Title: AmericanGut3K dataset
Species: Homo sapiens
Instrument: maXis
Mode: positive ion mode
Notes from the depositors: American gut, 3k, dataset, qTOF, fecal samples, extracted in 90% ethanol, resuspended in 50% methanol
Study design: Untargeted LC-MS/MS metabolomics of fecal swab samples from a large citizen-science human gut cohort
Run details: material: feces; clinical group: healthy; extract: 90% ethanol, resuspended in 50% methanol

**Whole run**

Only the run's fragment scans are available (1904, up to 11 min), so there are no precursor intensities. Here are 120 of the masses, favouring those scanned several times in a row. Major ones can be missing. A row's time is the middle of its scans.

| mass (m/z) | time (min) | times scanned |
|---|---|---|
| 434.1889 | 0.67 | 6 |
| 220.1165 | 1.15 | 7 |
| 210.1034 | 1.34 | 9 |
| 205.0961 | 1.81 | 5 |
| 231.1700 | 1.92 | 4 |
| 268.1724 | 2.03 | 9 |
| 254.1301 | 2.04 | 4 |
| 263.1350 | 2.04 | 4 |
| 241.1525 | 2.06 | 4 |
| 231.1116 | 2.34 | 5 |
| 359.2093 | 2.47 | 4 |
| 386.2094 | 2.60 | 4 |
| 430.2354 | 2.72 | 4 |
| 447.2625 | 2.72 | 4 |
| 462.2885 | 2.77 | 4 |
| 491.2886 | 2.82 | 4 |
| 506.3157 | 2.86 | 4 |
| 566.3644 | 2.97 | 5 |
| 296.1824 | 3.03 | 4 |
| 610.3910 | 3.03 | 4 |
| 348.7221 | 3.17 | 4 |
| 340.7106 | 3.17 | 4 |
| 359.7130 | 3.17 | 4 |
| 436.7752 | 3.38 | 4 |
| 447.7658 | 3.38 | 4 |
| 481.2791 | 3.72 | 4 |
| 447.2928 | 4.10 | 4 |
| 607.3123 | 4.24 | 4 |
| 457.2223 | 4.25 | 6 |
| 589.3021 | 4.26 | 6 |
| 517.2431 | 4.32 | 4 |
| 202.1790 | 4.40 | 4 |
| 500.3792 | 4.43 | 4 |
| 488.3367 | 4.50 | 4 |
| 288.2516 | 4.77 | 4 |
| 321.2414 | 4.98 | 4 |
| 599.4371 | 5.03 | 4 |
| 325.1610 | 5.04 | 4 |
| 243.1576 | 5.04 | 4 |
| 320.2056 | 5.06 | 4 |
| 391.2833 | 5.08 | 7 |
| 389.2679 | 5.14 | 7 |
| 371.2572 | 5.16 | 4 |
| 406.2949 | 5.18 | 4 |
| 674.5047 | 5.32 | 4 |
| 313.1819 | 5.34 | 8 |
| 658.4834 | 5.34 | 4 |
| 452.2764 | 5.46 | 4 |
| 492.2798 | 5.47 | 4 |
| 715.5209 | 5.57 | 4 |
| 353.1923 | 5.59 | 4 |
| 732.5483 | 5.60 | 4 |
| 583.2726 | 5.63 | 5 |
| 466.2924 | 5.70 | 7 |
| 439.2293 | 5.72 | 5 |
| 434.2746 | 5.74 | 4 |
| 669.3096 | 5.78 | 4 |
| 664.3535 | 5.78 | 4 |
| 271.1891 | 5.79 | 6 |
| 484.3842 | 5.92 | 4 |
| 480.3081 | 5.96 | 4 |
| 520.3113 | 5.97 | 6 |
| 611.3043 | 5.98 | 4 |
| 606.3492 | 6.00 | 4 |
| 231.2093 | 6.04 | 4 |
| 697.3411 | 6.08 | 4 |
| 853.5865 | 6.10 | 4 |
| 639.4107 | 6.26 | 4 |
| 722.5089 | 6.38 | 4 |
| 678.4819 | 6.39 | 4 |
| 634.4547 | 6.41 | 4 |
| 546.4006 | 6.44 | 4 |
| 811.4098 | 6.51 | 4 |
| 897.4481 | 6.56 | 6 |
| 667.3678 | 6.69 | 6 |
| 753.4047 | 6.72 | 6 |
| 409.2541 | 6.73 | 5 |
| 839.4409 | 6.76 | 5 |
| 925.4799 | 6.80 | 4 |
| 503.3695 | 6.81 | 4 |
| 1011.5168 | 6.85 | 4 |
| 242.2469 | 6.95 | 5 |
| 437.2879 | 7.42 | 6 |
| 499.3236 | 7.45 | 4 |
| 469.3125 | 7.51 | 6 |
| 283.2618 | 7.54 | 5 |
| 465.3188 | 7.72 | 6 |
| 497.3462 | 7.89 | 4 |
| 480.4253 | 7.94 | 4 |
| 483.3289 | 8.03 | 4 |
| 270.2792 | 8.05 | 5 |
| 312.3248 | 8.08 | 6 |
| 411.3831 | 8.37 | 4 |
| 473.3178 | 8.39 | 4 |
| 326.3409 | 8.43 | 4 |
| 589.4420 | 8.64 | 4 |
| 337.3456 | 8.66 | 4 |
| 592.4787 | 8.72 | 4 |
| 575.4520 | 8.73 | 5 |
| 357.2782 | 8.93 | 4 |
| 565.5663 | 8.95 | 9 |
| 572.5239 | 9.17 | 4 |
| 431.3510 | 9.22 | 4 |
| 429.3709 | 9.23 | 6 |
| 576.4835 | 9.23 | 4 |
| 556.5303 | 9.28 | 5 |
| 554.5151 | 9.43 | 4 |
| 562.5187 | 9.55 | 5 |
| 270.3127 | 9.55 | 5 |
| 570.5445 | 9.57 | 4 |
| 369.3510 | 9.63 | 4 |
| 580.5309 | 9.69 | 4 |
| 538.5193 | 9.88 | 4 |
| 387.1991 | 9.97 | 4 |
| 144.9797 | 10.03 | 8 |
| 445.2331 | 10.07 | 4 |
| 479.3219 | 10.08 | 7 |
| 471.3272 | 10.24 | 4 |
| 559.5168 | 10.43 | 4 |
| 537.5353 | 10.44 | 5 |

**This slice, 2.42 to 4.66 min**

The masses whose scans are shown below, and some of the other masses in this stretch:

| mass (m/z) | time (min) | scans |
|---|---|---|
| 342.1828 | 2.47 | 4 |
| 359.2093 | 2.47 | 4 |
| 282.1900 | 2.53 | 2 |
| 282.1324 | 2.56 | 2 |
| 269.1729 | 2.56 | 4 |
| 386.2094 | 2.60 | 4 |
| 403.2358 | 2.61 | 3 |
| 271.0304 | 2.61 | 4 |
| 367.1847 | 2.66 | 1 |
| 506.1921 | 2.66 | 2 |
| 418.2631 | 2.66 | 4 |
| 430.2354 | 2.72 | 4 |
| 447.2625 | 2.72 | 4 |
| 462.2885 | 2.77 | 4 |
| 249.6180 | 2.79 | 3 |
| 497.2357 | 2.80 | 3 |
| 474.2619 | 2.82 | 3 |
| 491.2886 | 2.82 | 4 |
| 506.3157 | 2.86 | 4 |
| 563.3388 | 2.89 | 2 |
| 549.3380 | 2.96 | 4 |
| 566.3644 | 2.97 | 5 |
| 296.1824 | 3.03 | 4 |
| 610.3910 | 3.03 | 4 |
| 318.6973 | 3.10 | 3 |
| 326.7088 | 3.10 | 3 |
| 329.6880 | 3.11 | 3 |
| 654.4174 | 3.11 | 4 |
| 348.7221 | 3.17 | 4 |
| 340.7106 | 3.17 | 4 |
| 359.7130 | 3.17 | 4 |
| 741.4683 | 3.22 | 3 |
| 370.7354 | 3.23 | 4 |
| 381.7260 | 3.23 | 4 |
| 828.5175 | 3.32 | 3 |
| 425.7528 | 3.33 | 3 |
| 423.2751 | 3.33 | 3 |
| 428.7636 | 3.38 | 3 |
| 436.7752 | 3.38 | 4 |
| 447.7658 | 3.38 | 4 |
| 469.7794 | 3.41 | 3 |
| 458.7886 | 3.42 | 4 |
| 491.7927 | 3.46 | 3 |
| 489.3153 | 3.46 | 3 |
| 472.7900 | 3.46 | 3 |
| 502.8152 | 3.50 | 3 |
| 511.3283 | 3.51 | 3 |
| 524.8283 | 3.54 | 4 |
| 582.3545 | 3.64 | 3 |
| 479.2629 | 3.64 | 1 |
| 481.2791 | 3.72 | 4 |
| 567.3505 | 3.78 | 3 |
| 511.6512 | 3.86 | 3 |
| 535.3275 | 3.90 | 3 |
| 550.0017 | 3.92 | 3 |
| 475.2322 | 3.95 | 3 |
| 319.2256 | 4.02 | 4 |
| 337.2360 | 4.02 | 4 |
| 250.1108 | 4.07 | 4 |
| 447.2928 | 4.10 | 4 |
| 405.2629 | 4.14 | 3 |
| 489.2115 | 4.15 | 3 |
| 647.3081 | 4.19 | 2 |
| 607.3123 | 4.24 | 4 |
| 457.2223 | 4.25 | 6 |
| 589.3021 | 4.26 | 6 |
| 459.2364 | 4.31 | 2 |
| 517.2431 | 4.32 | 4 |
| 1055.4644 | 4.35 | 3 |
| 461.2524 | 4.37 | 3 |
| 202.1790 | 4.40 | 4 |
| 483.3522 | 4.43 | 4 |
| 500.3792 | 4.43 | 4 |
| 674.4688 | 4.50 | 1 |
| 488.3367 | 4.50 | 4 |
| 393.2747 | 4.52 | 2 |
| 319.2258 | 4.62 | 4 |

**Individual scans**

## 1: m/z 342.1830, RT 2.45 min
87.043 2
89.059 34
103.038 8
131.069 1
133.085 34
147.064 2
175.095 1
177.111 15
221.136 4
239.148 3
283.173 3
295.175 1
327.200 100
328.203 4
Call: Probably not a sample metabolite as such: magnesium adduct ion, MgC18H28N3S+. Estimated probability 0.64.

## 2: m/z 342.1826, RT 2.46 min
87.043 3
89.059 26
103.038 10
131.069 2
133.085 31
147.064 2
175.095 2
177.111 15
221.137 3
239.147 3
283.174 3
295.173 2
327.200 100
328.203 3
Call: Probably not a sample metabolite as such: magnesium adduct ion, MgC18H28N3S+. Estimated probability 0.64.

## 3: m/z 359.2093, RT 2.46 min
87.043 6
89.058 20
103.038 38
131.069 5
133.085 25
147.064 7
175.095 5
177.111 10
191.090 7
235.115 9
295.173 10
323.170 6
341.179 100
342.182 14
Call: Probably not a sample metabolite as such: magnesium adduct ion, MgC17H35O4S+. Estimated probability 0.81.

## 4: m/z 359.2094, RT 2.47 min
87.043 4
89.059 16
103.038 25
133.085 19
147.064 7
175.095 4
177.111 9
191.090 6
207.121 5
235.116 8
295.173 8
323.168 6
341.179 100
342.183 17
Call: Probably not a sample metabolite as such: magnesium adduct ion, MgC17H35O4S+. Estimated probability 0.81.

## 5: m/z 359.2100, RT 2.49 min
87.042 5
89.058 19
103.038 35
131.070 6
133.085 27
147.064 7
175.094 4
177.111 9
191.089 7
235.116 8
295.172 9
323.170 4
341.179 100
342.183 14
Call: Probably not a sample metabolite as such: magnesium adduct ion, MgC17H35O4S+. Estimated probability 0.81.

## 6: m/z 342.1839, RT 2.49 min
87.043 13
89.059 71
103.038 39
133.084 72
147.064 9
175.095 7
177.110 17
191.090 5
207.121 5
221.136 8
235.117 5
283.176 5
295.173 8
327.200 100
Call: Probably not a sample metabolite as such: magnesium adduct ion, MgC18H28N3S+. Estimated probability 0.64.

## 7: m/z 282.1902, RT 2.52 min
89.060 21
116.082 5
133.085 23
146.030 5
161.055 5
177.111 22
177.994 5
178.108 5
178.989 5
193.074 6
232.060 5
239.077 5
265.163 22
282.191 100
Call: Best ion formula, uncertain: C12H28NO6+.

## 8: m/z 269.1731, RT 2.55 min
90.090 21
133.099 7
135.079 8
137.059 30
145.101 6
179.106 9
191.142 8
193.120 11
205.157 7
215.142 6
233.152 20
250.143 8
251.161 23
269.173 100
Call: Best ion formula, uncertain: C15H25O4+. Estimated probability 0.79.
Peak assignments: 137.059 C8H9O2+; 145.101 C11H13+; 179.106 C11H15O2+ loss of C4H10O2; 191.142 C13H19O+ loss of C2H6O3; 205.157 C14H21O+ loss of CH2O2 + H2O; 215.142 C15H19O+ loss of 3 H2O; 233.152 C15H21O2+ loss of 2 H2O; 269.173 C15H25O4+ precursor

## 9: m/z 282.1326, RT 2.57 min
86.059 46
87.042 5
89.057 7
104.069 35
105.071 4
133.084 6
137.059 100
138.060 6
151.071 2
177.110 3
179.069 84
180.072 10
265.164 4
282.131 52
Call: Best ion formula, uncertain: C14H20NO5+. This scan alone may not settle the call. Estimated probability 0.58.
Peak assignments: 104.069 C4H10NO2+; 137.059 C8H9O2+; 179.069 C10H11O3+; 282.131 C14H20NO5+ precursor

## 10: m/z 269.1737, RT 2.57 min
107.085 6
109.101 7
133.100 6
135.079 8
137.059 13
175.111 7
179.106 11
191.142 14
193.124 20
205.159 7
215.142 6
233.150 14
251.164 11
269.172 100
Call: Ion C15H25O4+, likely [M+H]+ of C15H24O4; structure open. Estimated probability 0.83.
Chance of each structure for C15H24O4 [M+H]+: Deoxydihydro-artemisinin, CC1CCC2C(C)C(O)OC3OC4(C)CCC1C32O4, p=0.10; CC1CCC2C(C)COC3OC4(C)CCC1C32OO4, p=0.03; other, p=0.87
Peak assignments: 107.085 C8H11+; 109.101 C8H13+; 133.100 C10H13+; 135.079 C9H11O+; 137.059 C8H9O2+; 175.111 C12H15O+; 179.106 C11H15O2+ loss of C4H10O2; 191.142 C13H19O+ loss of C2H6O3; 205.159 C14H21O+ loss of CH2O2 + H2O; 215.142 C15H19O+ loss of 3 H2O; 251.164 C15H23O3+ loss of H2O; 269.172 C15H25O4+ precursor

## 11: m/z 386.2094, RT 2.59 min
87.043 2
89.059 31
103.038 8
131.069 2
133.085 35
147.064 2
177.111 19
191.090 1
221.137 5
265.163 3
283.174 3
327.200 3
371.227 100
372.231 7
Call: Probably not a sample metabolite as such: magnesium adduct ion, MgC13H34N2O9+. This scan alone may not settle the call. Estimated probability 0.72.

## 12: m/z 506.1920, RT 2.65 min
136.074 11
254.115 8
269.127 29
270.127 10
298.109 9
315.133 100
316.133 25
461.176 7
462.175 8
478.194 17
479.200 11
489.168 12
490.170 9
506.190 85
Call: Ion C27H28N3O7+, likely [M+H]+ of C27H27N3O7; structure open. Estimated probability 0.95. Likely class: Carboxylic acids and derivatives.
Chance of each structure for C27H27N3O7 [M+H]+: NC1Cc2ccc(O)c(c2)Oc2ccc(cc2)CC(C(=O)O)NC(=O)C(Cc2ccc(O)cc2)NC1=O (in silico), p=0.14; NC1Cc2ccc(cc2)Oc2cc(ccc2O)CC(C(=O)O)N=C(O)C(Cc2ccc(O)cc2)N=C1O (in silico), p=0.03; other, p=0.83
Peak assignments: 254.115 C16H16NO2+; 269.127 C16H17N2O2+; 315.133 C17H19N2O4+; 316.133 C21H18NO2+; 478.194 C26H28N3O6+ loss of CO; 506.190 C27H28N3O7+ precursor

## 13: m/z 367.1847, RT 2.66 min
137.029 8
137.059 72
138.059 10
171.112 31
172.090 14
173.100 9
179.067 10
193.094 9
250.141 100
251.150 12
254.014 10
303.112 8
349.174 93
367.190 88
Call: Neutral losses: H2O to 349.174.

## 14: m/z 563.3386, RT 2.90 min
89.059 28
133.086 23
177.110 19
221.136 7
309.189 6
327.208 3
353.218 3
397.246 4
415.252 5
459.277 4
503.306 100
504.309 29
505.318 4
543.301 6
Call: Small ions: 133.086 C6H13O3+, 89.059 C4H9O2+. Commonly read as 133.086 (polyethylene glycol unit), 89.059 (polyethylene glycol unit), though other structures fit.

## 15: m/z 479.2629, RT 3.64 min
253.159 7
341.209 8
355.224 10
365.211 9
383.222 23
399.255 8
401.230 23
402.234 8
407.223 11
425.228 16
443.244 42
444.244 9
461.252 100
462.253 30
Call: Best ion formula, uncertain: C26H39O8+. Estimated probability 0.60.
Chance of each structure for C26H38O8 [M+H]+: C=C1CC2C(C)(CCC(=O)O)C(C(C)(C)O)CCC2(C)C2C(=O)OC(C)(C(=O)OC)C(=O)C12C, p=0.21; other, p=0.79
Peak assignments: 253.159 C18H21O+; 341.209 C22H29O3+; 355.224 C23H31O3+; 365.211 C24H29O3+; 383.222 C24H31O4+; 401.230 C24H33O5+ loss of C2H6O3; 407.223 C26H31O4+; 443.244 C26H35O6+ loss of 2 H2O; 461.252 C26H37O7+ loss of H2O

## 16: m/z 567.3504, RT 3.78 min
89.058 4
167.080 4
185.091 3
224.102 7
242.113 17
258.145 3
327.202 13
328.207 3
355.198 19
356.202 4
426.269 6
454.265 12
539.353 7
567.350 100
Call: Ion C27H47N6O7+, likely [M+H]+ of C27H46N6O7; structure open. Estimated probability 0.97. Likely class: Carboxylic acids and derivatives.
Chance of each structure for C27H46N6O7 [M+H]+: Cyclo(glycylleucylvalylleucylprolylseryl), CC(C)CC1N=C(O)C(C(C)C)N=C(O)C(CC(C)C)N=C(O)CN=C(O)C(CO)N=C(O)C2CCCN2C1=O, p=0.09; CCC(C)C1NC(=O)CNC(=O)C(CO)NC(=O)C2CCCN2C(=O)C(C(C)CC)NC(=O)C(C(C)C)NC1=O (in silico), p=0.06; other, p=0.85
Peak assignments: 185.091 C8H13N2O3+; 224.102 C10H14N3O3+; 242.113 C10H16N3O4+; 258.145 C11H20N3O4+; 327.202 C15H27N4O4+; 355.198 C16H27N4O5+; 426.269 C20H36N5O5+; 454.265 C21H36N5O6+; 539.353 C26H47N6O6+ loss of CO; 567.350 C27H47N6O7+ precursor

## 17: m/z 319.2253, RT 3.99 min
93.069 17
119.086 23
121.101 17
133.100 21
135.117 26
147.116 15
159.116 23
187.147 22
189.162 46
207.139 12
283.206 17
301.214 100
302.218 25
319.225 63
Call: Level 3: related to the [M+H-2H2O]+ ion of a known compound, CC(CCC(=O)O)C1CCC2C3C(O)C(C)C4CC(O)CCC4(C)C3CC(O)C12C, with -C5H8 (-68.0626 Da). (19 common, 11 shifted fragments) Ion formula C20H31O3+. The link is tentative.
Peak assignments: 93.069 C7H9+; 119.086 C9H11+; 121.101 C9H13+; 135.117 C10H15+; 147.116 C11H15+; 159.116 C12H15+; 187.147 C14H19+; 189.162 C14H21+; 283.206 C20H27O+ loss of 2 H2O; 301.214 C20H29O2+ loss of H2O; 319.225 C20H31O3+ precursor

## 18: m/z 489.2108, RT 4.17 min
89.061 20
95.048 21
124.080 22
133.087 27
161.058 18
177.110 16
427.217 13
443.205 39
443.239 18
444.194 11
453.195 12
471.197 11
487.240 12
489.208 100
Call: Best ion formula, uncertain: C26H33O9+.

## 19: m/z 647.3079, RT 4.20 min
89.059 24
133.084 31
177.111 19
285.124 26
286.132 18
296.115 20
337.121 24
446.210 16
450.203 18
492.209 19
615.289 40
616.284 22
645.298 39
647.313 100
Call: Small ions: 89.059 C4H9O2+. Commonly read as 89.059 (polyethylene glycol unit), though other structures fit.

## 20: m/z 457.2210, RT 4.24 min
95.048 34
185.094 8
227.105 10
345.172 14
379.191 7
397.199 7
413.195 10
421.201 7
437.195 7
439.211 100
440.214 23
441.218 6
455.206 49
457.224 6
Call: Ion C26H33O7+, likely [M+H]+ of C26H32O7; structure open. Estimated probability 0.93.
Peak assignments: 95.048 C6H7O+; 227.105 C15H15O2+; 379.191 C24H27O4+ loss of C2H6O3; 397.199 C24H29O5+ loss of C2H4O2; 413.195 C24H29O6+ loss of C2H4O; 421.201 C26H29O5+ loss of 2 H2O; 439.211 C26H31O6+ loss of H2O; 457.224 C26H33O7+ precursor

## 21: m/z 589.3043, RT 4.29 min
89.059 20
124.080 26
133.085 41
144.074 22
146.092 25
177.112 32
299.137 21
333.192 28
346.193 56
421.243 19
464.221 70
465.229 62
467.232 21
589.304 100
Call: Ion C33H41N4O6+, likely [M+H]+ of C33H40N4O6; structure open. This scan alone may not settle the call. Estimated probability 0.73.
Chance of each structure for C33H40N4O6 [M+H]+: C=CC1=C(C)C(CC2=NC(=Cc3[nH]c(CC4NC(=O)C(C)=C4CC)c(C)c3CCC(=O)O)C(CCC(=O)O)=C2C)NC1=O, p=0.27; CCC1=C(C)C(C=c2[nH]c(=Cc3[nH]c(CC4NC(=O)C(C)=C4CC)c(C)c3CCC(=O)O)c(CCC(=O)O)c2C)=NC1=O, p=0.04; CCC1=C(C)C(=O)N=C1C=c1[nH]c(=Cc2[nH]c(CC3NC(=O)C(CC)=C3C)c(C)c2CCC(=O)O)c(CCC(=O)O)c1C, p=0.03; other, p=0.66
Peak assignments: 146.092 C5H12N3O2+; 333.192 C17H25N4O3+; 346.193 C24H26O2+•; 421.243 C21H33N4O5+; 464.221 C31H30NO3+; 467.232 C30H31N2O3+; 589.304 C33H41N4O6+ precursor

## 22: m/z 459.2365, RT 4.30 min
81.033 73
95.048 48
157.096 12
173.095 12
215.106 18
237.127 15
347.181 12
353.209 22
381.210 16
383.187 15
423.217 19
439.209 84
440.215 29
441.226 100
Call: Ion C26H35O7+, likely [M+H]+ of C26H34O7; structure open. Estimated probability 0.84.
Chance of each structure for C26H34O7 [M+H]+: C=C1C2CCC3(C)C(c4ccoc4)OC(=O)CC13OC1CC(O)C(C)(C)C(CC(=O)O)C12C (in silico), p=0.10; COC(=O)CC1C(C2CCC3(C)C(c4ccoc4)CC(O)C34OC24C)C=CC(=O)OC1(C)C, p=0.07; C=C1C2CCC3(C)C(c4ccoc4)OC(=O)CC13OC1CC(O)C(C)(C)C(CC(=O)OC)C12, p=0.06; other, p=0.77
Peak assignments: 81.033 C5H5O+; 173.095 C12H13O+; 215.106 C14H15O2+; 237.127 C17H17O+; 353.209 C23H29O3+; 383.187 C23H27O5+ loss of C3H8O2; 423.217 C26H31O5+ loss of 2 H2O; 441.226 C26H33O6+ loss of H2O

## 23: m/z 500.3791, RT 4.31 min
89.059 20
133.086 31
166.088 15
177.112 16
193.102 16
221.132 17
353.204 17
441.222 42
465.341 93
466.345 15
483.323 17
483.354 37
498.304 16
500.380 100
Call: Best ion formula, uncertain: C24H54NO9+. This scan alone may not settle the call.

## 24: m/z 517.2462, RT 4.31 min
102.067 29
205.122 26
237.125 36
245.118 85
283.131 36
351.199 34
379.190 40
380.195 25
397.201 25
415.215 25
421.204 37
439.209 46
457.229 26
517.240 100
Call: Ion C28H37O9+, likely [M+H]+ of C28H36O9; structure open. This scan alone may not settle the call. Estimated probability 0.90.
Peak assignments: 205.122 C13H17O2+; 245.118 C15H17O3+; 283.131 C18H19O3+; 351.199 C16H31O8+; 379.190 C24H27O4+; 380.195 C24H28O4+•; 397.201 C24H29O5+; 439.209 C26H31O6+ loss of C2H6O3; 517.240 C28H37O9+ precursor

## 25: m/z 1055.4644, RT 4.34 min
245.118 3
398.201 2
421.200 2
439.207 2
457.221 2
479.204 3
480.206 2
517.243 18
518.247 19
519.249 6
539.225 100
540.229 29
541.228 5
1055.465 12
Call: Elutes with scan 24, and the two masses fit one molecule, C28H36O9, as [M+H]+ there and [2M+Na]+ here. The ion is then C56H72NaO18+.

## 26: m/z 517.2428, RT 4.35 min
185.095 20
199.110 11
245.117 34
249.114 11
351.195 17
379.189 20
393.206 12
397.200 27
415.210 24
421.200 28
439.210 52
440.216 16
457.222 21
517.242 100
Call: Ion C28H37O9+, likely [M+H]+ of C28H36O9; structure open. Estimated probability 0.97.
Peak assignments: 185.095 C13H13O+; 199.110 C14H15O+; 245.117 C15H17O3+; 351.195 C23H27O3+; 379.189 C24H27O4+; 393.206 C25H29O4+; 397.200 C24H29O5+; 415.210 C24H31O6+; 421.200 C26H29O5+; 439.210 C26H31O6+ loss of C2H6O3; 457.222 C26H33O7+ loss of C2H4O2; 517.242 C28H37O9+ precursor

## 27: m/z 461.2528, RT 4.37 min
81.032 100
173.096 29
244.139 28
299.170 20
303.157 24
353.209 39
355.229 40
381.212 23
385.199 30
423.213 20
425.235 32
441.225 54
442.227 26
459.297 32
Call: Best ion formula, uncertain: C26H37O7+.

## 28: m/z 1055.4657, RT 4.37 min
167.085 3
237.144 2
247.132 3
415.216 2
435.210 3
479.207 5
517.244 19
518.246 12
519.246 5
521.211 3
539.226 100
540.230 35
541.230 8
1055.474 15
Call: Elutes with scan 24, and together they fit one molecule, C28H36O9, as [M+H]+ there and [2M+Na]+ here. The ion is then C56H72NaO18+.

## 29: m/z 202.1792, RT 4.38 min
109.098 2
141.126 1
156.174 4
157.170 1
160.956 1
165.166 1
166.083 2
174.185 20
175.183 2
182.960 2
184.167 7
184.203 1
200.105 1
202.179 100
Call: Ion C11H24NO2+, likely [M+H]+ of C11H23NO2; structure open. This scan alone may not settle the call. Estimated probability 0.82.
Peak assignments: 141.126 C9H17O+ loss of C2H7NO; 156.174 C10H22N+ loss of CH2O2; 174.185 C10H24NO+ loss of CO; 202.179 C11H24NO2+ precursor

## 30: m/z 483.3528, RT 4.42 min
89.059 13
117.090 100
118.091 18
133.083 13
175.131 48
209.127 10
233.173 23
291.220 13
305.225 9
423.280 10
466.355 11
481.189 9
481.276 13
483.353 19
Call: Likely PPG (8), CC(O)COC(C)COC(C)COC(C)COC(C)COC(C)COC(C)COC(C)CO (C24H50O9, [M+H]+). Estimated probability 0.83. Likely class: Organooxygen compounds.
Chance of each structure for C24H50O9 [M+H]+: PPG (8), CC(O)COC(C)COC(C)COC(C)COC(C)COC(C)COC(C)COC(C)CO, p=0.83; CC(O)COC(C)COC(C)COC(C)COCC(C)OCC(C)OCC(C)OCC(C)O, p=0.06; other, p=0.11
Peak assignments: 89.059 C4H9O2+ (*COC(C)CO); 117.090 C6H13O2+; 233.173 C12H25O4+; 483.353 C24H51O9+ precursor

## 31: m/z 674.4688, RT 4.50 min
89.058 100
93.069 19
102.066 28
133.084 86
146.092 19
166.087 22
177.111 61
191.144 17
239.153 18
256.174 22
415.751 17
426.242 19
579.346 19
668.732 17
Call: Best ion formula, uncertain: C32H68NO13+. This spectrum alone may not be enough to confirm it.

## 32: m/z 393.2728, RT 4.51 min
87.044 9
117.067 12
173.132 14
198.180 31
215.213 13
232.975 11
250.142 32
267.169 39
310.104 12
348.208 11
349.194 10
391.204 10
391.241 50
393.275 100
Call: Small ions: 173.132 C13H17+, 87.044 C4H7O2+.

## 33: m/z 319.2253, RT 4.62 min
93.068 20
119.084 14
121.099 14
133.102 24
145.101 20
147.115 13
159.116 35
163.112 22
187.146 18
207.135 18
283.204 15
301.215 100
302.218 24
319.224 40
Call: The ion is C20H31O3+. Estimated probability 0.99.
Peak assignments: 119.084 C9H11+; 133.102 C10H13+; 145.101 C11H13+; 159.116 C12H15+; 163.112 C11H15O+; 283.204 C20H27O+ loss of 2 H2O; 301.215 C20H29O2+ loss of H2O; 319.224 C20H31O3+ precursor

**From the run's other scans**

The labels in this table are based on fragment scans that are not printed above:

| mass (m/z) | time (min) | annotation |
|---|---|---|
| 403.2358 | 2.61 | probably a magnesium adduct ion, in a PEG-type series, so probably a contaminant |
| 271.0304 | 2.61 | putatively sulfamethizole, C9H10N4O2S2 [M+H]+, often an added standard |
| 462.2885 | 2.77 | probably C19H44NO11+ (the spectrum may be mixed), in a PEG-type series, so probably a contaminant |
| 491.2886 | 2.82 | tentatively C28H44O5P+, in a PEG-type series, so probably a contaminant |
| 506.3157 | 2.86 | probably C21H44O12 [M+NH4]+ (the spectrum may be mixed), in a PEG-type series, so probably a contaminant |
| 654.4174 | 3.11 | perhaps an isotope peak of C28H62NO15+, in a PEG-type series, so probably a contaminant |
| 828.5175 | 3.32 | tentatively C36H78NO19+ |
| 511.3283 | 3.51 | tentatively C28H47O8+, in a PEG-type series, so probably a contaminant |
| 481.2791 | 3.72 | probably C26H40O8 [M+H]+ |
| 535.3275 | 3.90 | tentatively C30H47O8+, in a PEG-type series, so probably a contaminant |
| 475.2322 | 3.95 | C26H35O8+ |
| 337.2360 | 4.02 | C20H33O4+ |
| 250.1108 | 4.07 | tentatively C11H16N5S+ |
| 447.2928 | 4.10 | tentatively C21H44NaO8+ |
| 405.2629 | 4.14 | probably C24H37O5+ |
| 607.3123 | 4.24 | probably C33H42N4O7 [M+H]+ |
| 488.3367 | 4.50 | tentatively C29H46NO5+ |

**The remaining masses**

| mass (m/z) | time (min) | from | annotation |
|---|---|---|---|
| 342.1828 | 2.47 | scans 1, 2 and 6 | probably a magnesium adduct ion, in a PEG-type series, so probably a contaminant |
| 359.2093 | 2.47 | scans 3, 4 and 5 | probably a magnesium adduct ion, in a PEG-type series, so probably a contaminant |
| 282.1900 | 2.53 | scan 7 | tentatively C12H28NO6+ |
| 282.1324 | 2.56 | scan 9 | tentatively C14H20NO5+ |
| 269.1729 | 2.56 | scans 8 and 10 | probably C15H24O4 [M+H]+ |
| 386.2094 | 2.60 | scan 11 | probably a magnesium adduct ion, in a PEG-type series, so probably a contaminant |
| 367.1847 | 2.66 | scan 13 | unknown |
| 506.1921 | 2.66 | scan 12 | probably C27H27N3O7 [M+H]+ |
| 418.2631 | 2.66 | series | probably an ethoxylated polymer, in a series with steps of C2H4O |
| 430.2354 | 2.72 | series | probably an ethoxylated polymer, in a series with steps of C2H4O |
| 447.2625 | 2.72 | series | probably an ethoxylated polymer, in a series with steps of C2H4O |
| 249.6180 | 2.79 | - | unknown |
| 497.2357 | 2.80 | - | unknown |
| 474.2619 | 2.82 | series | probably an ethoxylated polymer, in a series with steps of C2H4O |
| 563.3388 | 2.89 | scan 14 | unknown |
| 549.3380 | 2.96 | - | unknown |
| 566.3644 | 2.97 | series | probably an ethoxylated polymer, in a series with steps of C2H4O |
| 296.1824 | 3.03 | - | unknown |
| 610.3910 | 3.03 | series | probably an ethoxylated polymer, in a series with steps of C2H4O |
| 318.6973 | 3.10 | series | probably an ethoxylated polymer, in a series with steps of C2H4O |
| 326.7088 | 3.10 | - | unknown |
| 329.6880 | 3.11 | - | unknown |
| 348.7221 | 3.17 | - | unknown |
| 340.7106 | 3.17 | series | probably an ethoxylated polymer, in a series with steps of C2H4O |
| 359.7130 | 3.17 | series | probably an ethoxylated polymer, in a series with steps of C2H4O |
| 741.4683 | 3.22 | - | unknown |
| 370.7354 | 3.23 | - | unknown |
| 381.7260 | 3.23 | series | probably an ethoxylated polymer, in a series with steps of C2H4O |
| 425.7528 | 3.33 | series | probably an ethoxylated polymer, in a series with steps of C2H4O |
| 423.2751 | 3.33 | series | probably an ethoxylated polymer, in a series with steps of C2H4O |
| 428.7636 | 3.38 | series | probably an ethoxylated polymer, in a series with steps of C2H4O |
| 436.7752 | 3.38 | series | probably an ethoxylated polymer, in a series with steps of C2H4O |
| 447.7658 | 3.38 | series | probably an ethoxylated polymer, in a series with steps of C2H4O |
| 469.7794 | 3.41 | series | probably an ethoxylated polymer, in a series with steps of C2H4O |
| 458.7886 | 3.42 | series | probably an ethoxylated polymer, in a series with steps of C2H4O |
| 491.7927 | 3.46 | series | probably an ethoxylated polymer, in a series with steps of C2H4O |
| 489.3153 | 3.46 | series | probably an ethoxylated polymer, in a series with steps of C2H4O |
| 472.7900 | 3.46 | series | probably an ethoxylated polymer, in a series with steps of C2H4O |
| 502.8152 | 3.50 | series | probably an ethoxylated polymer, in a series with steps of C2H4O |
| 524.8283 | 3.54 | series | probably an ethoxylated polymer, in a series with steps of C2H4O |
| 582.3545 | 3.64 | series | probably an ethoxylated polymer, in a series with steps of C2H4O |
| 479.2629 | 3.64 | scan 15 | tentatively C26H39O8+ |
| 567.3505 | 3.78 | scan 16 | probably C27H46N6O7 [M+H]+ |
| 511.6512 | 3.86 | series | probably an ethoxylated polymer, in a series with steps of C2H4O |
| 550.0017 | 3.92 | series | probably an ethoxylated polymer, in a series with steps of C2H4O |
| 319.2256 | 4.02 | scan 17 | C20H31O3+ |
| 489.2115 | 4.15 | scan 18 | tentatively C26H33O9+ |
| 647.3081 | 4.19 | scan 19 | unknown |
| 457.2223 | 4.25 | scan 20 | probably C26H32O7 [M+H]+ |
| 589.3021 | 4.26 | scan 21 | probably C33H40N4O6 [M+H]+ |
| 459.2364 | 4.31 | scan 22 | probably C26H34O7 [M+H]+ |
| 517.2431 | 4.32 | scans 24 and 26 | probably C28H36O9 [M+H]+ |
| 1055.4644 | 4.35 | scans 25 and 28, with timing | probably [2M+Na]+ of the molecule that gives 517.2431 (C28H36O9) |
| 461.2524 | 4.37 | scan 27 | tentatively C26H37O7+ |
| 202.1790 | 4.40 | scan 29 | probably C11H23NO2 [M+H]+ |
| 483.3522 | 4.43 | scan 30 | likely PPG (8), C24H50O9 [M+H]+, usually a lab contaminant |
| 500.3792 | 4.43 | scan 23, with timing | probably [M+NH4]+ of the molecule that gives 483.3522 (likely PPG (8)), usually a lab contaminant |
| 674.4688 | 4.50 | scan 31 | tentatively C32H68NO13+ |
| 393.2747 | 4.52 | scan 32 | unknown |
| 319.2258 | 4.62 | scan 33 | C20H31O3+ |

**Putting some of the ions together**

- At 4.32 min, 2 masses probably come from one molecule, C28H36O9: 517.2431 [M+H]+ and 1055.4644 [2M+Na]+.
- At 4.43 min, 2 masses probably come from one molecule, likely PPG (8) (C24H50O9), usually a lab contaminant: 483.3522 [M+H]+ and 500.3792 [M+NH4]+.